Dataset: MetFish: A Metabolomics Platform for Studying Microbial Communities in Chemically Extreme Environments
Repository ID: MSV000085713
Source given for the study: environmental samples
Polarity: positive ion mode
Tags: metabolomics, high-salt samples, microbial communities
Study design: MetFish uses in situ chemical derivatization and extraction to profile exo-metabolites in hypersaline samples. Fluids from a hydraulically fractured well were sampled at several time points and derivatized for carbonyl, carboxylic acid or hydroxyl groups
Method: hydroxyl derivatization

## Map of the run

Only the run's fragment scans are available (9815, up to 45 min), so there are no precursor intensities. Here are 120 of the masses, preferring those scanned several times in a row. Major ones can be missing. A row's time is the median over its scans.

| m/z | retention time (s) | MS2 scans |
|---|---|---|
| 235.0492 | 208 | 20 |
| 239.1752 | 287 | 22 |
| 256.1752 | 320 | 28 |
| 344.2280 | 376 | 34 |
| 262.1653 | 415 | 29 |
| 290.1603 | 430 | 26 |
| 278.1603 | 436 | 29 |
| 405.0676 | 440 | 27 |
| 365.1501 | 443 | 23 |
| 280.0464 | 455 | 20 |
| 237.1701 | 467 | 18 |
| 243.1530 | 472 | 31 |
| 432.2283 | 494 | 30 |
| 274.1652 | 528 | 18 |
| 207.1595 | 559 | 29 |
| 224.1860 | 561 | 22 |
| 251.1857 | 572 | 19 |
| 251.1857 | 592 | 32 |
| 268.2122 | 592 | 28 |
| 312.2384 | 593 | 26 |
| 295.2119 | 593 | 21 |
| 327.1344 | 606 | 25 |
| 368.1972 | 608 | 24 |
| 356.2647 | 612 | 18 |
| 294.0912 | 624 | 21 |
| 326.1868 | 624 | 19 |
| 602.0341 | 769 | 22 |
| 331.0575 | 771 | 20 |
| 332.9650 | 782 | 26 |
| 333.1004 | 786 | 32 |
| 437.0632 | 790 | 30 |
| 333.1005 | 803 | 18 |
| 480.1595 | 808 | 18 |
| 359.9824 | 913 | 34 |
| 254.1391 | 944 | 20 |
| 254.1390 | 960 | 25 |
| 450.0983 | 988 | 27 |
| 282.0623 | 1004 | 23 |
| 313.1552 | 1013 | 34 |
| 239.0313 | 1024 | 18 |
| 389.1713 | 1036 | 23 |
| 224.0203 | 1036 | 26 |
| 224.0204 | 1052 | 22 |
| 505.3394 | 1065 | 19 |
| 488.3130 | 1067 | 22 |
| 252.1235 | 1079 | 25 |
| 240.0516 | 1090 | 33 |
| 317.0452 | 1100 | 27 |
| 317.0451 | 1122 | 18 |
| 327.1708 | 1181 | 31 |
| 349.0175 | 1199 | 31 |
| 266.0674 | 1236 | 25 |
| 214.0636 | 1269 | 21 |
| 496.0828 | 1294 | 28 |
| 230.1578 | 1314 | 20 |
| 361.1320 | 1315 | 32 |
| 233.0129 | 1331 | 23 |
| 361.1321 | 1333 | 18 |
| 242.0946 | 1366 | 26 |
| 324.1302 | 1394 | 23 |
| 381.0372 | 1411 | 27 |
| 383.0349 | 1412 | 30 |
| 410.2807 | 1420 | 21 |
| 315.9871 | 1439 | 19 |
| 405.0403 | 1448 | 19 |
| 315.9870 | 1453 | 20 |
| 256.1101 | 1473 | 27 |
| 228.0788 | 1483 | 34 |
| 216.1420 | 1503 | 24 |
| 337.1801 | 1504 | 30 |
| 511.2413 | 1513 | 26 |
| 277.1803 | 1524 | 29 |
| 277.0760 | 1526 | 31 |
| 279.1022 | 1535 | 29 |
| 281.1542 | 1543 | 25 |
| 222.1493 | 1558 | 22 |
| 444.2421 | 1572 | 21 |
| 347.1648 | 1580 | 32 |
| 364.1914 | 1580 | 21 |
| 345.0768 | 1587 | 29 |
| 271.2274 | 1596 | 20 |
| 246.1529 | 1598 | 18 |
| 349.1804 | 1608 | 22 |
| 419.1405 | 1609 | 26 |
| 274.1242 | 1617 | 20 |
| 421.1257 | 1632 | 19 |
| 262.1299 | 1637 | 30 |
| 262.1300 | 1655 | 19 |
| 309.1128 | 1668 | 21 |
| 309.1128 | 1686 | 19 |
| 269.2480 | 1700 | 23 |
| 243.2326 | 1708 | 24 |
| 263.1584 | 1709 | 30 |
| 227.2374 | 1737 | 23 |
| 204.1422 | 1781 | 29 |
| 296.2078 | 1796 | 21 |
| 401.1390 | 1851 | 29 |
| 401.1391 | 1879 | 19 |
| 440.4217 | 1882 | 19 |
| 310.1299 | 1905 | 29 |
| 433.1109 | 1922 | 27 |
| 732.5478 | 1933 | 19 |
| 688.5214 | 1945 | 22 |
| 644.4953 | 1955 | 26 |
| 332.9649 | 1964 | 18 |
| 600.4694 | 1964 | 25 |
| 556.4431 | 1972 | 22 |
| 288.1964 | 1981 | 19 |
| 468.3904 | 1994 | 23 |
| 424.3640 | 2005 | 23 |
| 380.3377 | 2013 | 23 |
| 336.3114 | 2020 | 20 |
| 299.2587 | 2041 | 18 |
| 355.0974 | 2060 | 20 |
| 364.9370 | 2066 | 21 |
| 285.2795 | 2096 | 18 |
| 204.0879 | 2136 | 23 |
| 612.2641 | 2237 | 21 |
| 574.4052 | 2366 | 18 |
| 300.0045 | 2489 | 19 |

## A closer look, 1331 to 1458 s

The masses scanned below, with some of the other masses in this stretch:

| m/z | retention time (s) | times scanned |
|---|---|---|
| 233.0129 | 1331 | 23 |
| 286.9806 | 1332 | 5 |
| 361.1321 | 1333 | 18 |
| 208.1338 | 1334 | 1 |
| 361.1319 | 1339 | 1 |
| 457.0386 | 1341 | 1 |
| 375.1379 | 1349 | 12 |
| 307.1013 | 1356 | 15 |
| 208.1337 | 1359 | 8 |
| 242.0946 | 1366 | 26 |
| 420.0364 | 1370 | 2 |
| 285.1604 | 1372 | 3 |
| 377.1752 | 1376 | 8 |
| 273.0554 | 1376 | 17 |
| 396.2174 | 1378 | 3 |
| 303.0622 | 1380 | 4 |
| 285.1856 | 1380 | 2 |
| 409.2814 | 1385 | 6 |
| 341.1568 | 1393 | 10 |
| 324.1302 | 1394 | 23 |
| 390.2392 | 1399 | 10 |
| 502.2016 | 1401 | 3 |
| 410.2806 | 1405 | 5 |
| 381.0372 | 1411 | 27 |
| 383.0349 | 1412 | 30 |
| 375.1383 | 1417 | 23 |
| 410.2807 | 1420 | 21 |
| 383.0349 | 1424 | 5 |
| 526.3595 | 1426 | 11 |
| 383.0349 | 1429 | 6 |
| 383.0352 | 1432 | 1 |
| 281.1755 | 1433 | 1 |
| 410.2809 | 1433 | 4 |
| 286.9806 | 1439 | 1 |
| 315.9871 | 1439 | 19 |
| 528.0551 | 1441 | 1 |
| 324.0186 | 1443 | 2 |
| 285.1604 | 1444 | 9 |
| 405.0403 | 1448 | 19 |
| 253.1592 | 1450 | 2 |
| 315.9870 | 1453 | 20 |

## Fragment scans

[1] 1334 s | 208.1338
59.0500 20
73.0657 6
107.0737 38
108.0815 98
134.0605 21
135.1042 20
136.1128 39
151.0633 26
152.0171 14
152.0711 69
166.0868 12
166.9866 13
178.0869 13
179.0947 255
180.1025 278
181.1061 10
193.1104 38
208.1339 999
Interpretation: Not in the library, but it fragments like m-Cumenyl methylcarbamate (CNC(=O)Oc1cccc(C(C)C)c1) offset by +14.0157 = +CH2. That gives C12H17NO2 ([M+H]+). The link is tentative.

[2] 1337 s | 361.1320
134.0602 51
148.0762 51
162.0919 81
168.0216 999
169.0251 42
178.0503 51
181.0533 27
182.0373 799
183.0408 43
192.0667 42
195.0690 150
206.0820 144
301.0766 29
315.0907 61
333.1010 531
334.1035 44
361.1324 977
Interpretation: Assigned product ions: 333.1010 C17H18ClN2O3+, 206.0820 C11H12NO3+, 195.0690 C10H12ClN2+, 182.0373 C9H9ClNO+, 168.0216 C8H7ClNO+, 162.0919 C10H12NO+. Likely formula C19H21ClN2O3 ([M+H]+, ion C19H22ClN2O3+). (p = 0.93). Class: Benzene and substituted derivatives.
Chance of each structure for C19H21ClN2O3 [M+H]+: 16% CCOC(=O)c1ccc(N(C)C(=O)c2ccc(N(C)C)c(Cl)c2)cc1 (in silico) | 84% other

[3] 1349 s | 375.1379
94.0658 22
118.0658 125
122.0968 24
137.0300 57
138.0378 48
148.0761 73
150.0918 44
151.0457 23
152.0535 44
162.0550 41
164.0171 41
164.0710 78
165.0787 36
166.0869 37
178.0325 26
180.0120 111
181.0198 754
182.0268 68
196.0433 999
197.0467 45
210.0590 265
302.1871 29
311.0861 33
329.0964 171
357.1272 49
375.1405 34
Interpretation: Neutral losses: C2H6O to 329.0964. Assigned product ions: 210.0590 C10H12NO2S+, 196.0433 C9H10NO2S+. Likely formula C19H22N2O4S ([M+H]+, ion C19H23N2O4S+). (p = 0.80)

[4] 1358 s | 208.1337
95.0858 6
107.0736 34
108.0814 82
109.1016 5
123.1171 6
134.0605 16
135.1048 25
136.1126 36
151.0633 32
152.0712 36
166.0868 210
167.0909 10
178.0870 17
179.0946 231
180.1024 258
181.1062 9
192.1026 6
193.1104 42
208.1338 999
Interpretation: Fragments: 180.1024 C10H14NO2+, 178.0870 C10H12NO2+, 166.0868 C9H12NO2+, 152.0712 C8H10NO2+, 136.1126 C9H14N+, 108.0814 C7H10N+. Ion formula C12H18NO2+; adduct and structure open. (p = 0.99)

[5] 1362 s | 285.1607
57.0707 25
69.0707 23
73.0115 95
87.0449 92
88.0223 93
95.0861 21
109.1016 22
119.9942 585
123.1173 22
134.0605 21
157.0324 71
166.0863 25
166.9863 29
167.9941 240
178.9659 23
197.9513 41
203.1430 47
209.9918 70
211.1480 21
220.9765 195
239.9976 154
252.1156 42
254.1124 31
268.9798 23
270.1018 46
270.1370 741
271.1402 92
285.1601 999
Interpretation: Ion formula probably C17H21N2O2+. This scan alone may not settle the call.

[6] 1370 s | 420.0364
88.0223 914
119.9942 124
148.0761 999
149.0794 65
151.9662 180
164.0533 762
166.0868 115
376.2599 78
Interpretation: Tentative formulas, best first: C16H15NNaO9S+ 0.17.

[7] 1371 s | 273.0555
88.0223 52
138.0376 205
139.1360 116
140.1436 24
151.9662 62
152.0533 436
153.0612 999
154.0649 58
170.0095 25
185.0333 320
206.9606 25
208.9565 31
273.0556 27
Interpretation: Fragments: 152.0533 C8H10NS+, 138.0376 C7H8NS+. Likely formula C11H16N2S3 ([M+H]+, ion C11H17N2S3+). (p = 0.92).
Chance of each structure for C11H16N2S3 [M+H]+: 22% CN(C)C(=S)SSc1ccc(N(C)C)cc1 (in silico) | 78% other

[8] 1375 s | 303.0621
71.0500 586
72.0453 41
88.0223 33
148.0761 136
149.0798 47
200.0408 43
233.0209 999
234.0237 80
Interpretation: Low-mass fragments fit 71.0500 C4H7O+. Tentative formulas, best first: C14H11N2O6+ 0.68; C15H15N2OS2+ 0.30. The first would be C14H10N2O6 as [M+H]+.

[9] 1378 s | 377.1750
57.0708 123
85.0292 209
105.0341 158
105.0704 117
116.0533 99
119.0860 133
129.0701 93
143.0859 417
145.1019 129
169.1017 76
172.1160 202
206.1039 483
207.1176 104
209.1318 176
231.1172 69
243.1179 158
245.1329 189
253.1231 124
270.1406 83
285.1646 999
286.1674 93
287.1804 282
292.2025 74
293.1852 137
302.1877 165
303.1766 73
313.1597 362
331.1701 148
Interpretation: Neutral losses: CH2O2 to 331.1701, CH2O2 + H2O to 313.1597, C5H8O4 to 245.1329. Likely formula C24H24O4 ([M+H]+, ion C24H25O4+). (p = 0.77)

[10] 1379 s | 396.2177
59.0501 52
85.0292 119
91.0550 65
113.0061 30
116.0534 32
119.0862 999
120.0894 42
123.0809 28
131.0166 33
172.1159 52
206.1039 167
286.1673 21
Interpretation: Low-mass fragments fit 119.0862 C9H11+, 91.0550 C7H7+, 85.0292 C4H5O2+, 59.0501 C3H7O+. Tentative formulas, best first: C16H34N3O6S+ 0.22.

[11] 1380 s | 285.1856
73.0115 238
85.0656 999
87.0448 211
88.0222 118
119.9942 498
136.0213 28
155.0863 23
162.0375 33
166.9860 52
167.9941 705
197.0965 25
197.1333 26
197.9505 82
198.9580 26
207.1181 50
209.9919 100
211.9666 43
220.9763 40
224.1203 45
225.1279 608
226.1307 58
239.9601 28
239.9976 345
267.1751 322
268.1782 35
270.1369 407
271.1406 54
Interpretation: Neutral losses: H2O to 267.1751. Likely formula C19H24O2 ([M+H]+, ion C19H25O2+).

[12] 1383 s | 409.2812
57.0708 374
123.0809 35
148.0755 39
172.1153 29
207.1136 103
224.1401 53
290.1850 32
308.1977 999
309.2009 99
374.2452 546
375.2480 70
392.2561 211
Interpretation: Fragments: 392.2561 C21H34N3O4+, 374.2452 C21H32N3O3+, 308.1977 C16H26N3O3+, 57.0708 C4H9+. Ion formula probably C21H37N4O4+. (p = 0.57)

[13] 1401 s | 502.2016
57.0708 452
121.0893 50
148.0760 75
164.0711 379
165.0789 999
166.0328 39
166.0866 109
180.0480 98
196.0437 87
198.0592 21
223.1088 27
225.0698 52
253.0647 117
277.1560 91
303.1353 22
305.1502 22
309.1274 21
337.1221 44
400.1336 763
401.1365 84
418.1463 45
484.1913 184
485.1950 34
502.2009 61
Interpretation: Assigned ions: 400.1336 C20H22N3O4S+, 164.0711 C9H10NO2+, 57.0708 C4H9+. Likely formula C25H31N3O6S ([M+H]+, ion C25H32N3O6S+). (p = 0.93) Class: Benzene and substituted derivatives.

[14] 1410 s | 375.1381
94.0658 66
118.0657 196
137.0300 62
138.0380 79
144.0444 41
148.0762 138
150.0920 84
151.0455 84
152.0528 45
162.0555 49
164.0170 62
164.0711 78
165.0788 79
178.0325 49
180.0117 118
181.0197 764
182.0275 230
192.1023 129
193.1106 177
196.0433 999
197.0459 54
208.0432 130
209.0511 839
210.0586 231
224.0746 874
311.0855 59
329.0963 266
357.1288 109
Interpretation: Neutral losses: H2O to 357.1288. Likely formula C19H22N2O4S ([M+H]+, ion C19H23N2O4S+). (p = 0.85)

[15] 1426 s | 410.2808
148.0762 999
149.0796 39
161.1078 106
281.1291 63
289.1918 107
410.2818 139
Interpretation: Likely formula C25H35N3O2 ([M+H]+, ion C25H36N3O2+). (p = 0.99) Class: Benzene and substituted derivatives.

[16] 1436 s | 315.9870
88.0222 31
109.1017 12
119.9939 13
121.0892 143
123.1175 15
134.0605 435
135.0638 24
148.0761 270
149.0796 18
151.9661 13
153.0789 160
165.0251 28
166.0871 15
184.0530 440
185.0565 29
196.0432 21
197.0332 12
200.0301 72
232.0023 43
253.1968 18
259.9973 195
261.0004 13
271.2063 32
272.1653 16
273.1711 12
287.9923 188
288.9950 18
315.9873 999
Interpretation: Neutral losses: CO to 287.9923. Tentative formulas, best first: C12H11ClNO3S2+ 0.29.

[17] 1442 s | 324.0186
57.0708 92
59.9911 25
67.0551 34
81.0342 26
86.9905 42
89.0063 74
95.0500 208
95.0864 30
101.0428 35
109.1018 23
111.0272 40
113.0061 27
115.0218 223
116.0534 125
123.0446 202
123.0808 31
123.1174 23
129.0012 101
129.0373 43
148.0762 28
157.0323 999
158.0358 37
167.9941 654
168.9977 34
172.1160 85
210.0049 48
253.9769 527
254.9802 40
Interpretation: Low-mass fragments fit 123.0446 C7H7O2+, 95.0500 C6H7O+, 57.0708 C4H9+. Tentative formulas, best first: C13H10NO7S+ 0.61. The first would be C13H9NO7S as [M+H]+.

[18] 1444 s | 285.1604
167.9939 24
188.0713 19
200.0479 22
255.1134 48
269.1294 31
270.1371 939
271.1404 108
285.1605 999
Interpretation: Likely formula C17H20N2O2 ([M+H]+, ion C17H21N2O2+). (p = 0.76)

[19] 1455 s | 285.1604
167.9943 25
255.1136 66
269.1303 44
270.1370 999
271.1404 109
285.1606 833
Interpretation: Likely formula C17H20N2O2 ([M+H]+, ion C17H21N2O2+). (p = 0.76)

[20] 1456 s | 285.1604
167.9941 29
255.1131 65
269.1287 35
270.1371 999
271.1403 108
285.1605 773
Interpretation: Likely formula C17H20N2O2 ([M+H]+, ion C17H21N2O2+). (p = 0.75)

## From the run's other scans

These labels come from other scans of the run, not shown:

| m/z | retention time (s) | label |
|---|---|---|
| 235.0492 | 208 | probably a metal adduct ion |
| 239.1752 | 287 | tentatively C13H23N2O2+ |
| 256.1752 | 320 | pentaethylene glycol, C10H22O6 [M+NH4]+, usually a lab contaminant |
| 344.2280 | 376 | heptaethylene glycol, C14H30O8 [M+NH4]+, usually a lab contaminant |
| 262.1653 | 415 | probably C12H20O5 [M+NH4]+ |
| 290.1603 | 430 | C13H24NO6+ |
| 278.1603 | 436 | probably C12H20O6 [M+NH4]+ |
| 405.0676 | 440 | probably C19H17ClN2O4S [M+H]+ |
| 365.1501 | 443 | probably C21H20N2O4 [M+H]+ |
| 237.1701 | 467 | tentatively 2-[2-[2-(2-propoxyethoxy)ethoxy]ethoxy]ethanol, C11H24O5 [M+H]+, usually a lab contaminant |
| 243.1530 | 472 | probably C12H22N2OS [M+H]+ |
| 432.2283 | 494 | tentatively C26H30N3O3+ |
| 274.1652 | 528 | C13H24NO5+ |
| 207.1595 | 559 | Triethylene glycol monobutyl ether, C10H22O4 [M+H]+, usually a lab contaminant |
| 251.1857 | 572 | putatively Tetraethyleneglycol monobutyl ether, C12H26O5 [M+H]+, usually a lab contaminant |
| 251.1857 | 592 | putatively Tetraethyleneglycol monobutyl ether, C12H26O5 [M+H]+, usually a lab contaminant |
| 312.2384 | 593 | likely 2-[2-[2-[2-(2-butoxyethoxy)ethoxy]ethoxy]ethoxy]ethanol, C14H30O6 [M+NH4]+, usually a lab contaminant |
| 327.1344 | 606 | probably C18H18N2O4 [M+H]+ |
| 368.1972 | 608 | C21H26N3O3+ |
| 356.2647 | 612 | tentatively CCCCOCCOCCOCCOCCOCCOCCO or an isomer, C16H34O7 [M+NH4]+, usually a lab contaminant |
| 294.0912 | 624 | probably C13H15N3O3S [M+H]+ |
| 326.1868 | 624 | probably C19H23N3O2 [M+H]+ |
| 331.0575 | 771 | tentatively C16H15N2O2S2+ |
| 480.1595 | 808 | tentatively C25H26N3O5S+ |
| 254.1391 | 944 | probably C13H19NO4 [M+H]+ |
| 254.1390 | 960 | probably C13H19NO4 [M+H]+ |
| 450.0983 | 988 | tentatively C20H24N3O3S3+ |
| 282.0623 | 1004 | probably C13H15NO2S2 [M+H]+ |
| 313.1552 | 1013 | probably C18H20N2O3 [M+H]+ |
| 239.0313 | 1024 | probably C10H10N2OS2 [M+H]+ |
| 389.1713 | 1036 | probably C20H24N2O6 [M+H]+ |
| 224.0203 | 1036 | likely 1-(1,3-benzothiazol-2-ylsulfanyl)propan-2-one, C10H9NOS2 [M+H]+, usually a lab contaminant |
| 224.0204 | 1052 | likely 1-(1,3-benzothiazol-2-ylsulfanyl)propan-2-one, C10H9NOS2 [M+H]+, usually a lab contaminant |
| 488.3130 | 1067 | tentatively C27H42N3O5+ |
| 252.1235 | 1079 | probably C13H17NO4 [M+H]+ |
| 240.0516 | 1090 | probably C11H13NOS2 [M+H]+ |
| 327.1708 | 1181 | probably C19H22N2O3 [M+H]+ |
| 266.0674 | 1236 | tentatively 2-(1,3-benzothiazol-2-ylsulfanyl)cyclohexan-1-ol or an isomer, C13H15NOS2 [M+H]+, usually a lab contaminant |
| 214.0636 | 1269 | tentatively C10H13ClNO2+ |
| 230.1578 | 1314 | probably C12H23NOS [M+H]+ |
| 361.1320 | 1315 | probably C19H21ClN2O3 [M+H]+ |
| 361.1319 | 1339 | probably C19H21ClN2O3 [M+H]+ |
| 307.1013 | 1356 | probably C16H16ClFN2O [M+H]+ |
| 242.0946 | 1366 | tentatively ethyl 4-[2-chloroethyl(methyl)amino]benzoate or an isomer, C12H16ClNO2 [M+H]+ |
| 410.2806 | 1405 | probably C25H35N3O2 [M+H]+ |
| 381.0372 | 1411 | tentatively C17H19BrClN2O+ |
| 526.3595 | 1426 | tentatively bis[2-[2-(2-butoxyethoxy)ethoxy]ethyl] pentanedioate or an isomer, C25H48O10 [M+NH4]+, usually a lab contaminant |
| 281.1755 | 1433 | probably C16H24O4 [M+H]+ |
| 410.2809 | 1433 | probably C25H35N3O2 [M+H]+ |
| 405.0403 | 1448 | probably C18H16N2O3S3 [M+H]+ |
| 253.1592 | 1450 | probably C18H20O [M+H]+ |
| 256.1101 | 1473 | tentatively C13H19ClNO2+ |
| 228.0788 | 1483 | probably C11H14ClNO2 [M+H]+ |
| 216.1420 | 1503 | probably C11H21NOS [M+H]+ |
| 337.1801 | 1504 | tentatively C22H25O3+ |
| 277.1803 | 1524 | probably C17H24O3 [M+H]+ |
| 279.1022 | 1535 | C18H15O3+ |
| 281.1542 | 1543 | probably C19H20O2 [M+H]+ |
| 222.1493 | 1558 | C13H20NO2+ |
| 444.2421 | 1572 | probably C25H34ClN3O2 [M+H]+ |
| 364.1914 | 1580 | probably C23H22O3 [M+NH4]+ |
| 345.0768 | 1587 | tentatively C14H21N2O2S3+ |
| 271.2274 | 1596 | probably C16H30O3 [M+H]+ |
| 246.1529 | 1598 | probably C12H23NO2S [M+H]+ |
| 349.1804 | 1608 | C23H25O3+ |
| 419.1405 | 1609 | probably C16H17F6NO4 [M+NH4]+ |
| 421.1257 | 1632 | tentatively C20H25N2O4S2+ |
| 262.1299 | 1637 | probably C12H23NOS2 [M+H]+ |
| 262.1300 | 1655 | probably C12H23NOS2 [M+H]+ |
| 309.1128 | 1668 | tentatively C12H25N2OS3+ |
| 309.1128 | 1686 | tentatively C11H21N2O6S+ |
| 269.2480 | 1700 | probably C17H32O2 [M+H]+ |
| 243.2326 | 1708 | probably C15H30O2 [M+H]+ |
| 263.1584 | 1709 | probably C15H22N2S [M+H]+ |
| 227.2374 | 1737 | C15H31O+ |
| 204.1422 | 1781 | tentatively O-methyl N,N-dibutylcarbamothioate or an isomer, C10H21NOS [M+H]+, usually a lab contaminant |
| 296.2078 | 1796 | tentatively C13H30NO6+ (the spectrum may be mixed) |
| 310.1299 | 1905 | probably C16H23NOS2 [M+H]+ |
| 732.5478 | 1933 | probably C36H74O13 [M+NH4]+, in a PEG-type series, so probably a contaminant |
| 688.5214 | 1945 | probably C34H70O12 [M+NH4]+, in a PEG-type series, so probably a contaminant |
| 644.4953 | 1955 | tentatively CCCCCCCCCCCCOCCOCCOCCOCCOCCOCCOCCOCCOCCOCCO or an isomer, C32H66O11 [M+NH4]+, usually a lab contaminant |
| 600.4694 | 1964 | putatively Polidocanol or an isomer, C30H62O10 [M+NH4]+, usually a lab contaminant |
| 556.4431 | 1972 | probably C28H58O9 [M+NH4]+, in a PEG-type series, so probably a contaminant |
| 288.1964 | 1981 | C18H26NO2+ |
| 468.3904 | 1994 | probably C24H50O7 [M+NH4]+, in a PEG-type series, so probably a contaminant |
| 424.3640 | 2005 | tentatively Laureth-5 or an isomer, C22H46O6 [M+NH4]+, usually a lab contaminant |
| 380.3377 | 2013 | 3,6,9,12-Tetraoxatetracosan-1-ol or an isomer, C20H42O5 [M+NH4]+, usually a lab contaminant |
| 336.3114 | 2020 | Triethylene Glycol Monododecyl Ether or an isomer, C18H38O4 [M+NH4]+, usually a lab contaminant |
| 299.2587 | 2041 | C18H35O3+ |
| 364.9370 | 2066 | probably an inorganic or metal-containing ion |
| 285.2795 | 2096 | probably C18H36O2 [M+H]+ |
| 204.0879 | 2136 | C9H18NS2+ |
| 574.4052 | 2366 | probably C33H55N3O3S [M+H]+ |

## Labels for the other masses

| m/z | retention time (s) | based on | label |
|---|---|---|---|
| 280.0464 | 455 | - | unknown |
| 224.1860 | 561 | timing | probably [M+NH4]+ of the molecule that gives 207.1595 (Triethylene glycol monobutyl ether), usually a lab contaminant |
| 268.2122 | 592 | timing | probably [M+NH4]+ of the molecule that gives 251.1857 (putatively Tetraethyleneglycol monobutyl ether), usually a lab contaminant |
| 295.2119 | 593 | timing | probably [M+H]+ of the molecule that gives 312.2384 (C14H30O6), usually a lab contaminant |
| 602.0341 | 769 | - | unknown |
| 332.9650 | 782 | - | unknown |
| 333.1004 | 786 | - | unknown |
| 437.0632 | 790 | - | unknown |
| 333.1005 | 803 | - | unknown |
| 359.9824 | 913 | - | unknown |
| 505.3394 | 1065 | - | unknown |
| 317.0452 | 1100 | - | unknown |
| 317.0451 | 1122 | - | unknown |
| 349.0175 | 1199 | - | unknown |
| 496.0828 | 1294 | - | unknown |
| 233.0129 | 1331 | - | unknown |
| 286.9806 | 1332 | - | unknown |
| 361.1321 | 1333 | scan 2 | probably C19H21ClN2O3 [M+H]+ |
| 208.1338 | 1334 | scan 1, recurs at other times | probably C12H17NO2 [M+H]+ (perhaps background, or a peak's tail) |
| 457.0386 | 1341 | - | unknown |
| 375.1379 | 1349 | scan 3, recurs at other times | probably C19H22N2O4S [M+H]+ (perhaps background, or a peak's tail) |
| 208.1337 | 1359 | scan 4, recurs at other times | C12H18NO2+ (perhaps background, or a peak's tail) |
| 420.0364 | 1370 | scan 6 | unknown |
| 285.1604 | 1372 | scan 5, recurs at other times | tentatively C17H21N2O2+ (perhaps background, or a peak's tail) |
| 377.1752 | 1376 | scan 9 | probably C24H24O4 [M+H]+ |
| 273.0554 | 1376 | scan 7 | probably C11H16N2S3 [M+H]+ |
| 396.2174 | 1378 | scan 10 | unknown |
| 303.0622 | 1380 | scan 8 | unknown |
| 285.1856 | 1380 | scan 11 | probably C19H24O2 [M+H]+ |
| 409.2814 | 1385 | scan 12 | tentatively C21H37N4O4+ |
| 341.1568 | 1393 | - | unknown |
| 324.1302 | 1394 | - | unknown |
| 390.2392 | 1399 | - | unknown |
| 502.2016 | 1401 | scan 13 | probably C25H31N3O6S [M+H]+ |
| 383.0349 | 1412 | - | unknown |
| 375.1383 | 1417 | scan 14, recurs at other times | probably C19H22N2O4S [M+H]+ (perhaps background, or a peak's tail) |
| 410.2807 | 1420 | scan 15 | probably C25H35N3O2 [M+H]+ |
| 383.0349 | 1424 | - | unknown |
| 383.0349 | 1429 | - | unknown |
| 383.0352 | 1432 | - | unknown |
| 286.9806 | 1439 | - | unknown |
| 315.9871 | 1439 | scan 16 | unknown |
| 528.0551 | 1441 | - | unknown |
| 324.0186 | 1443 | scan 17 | unknown |
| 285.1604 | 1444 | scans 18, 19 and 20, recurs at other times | probably C17H20N2O2 [M+H]+ (perhaps background, or a peak's tail) |
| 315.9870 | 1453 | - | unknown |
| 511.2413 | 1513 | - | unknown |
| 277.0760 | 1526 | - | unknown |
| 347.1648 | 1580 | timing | probably [M+H]+ of the molecule that gives 364.1914 (C23H22O3) |
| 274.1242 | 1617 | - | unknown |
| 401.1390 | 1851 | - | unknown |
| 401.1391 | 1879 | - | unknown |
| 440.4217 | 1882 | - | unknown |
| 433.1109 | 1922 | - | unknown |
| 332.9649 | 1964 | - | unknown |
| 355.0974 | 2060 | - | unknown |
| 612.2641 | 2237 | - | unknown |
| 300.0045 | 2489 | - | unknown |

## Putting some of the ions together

- At 559 s, 2 masses probably come from one molecule, Triethylene glycol monobutyl ether (C10H22O4), usually a lab contaminant: 207.1595 [M+H]+ and 224.1860 [M+NH4]+.
- At 592 s, 2 masses probably come from one molecule, putatively Tetraethyleneglycol monobutyl ether (C12H26O5), usually a lab contaminant: 251.1857 [M+H]+ and 268.2122 [M+NH4]+.
- At 593 s, 2 masses probably come from one molecule, likely 2-[2-[2-[2-(2-butoxyethoxy)ethoxy]ethoxy]ethoxy]ethanol (C14H30O6), usually a lab contaminant: 312.2384 [M+NH4]+ and 295.2119 [M+H]+.
- At 1580 s, 2 masses probably come from one molecule, C23H22O3: 364.1914 [M+NH4]+ and 347.1648 [M+H]+.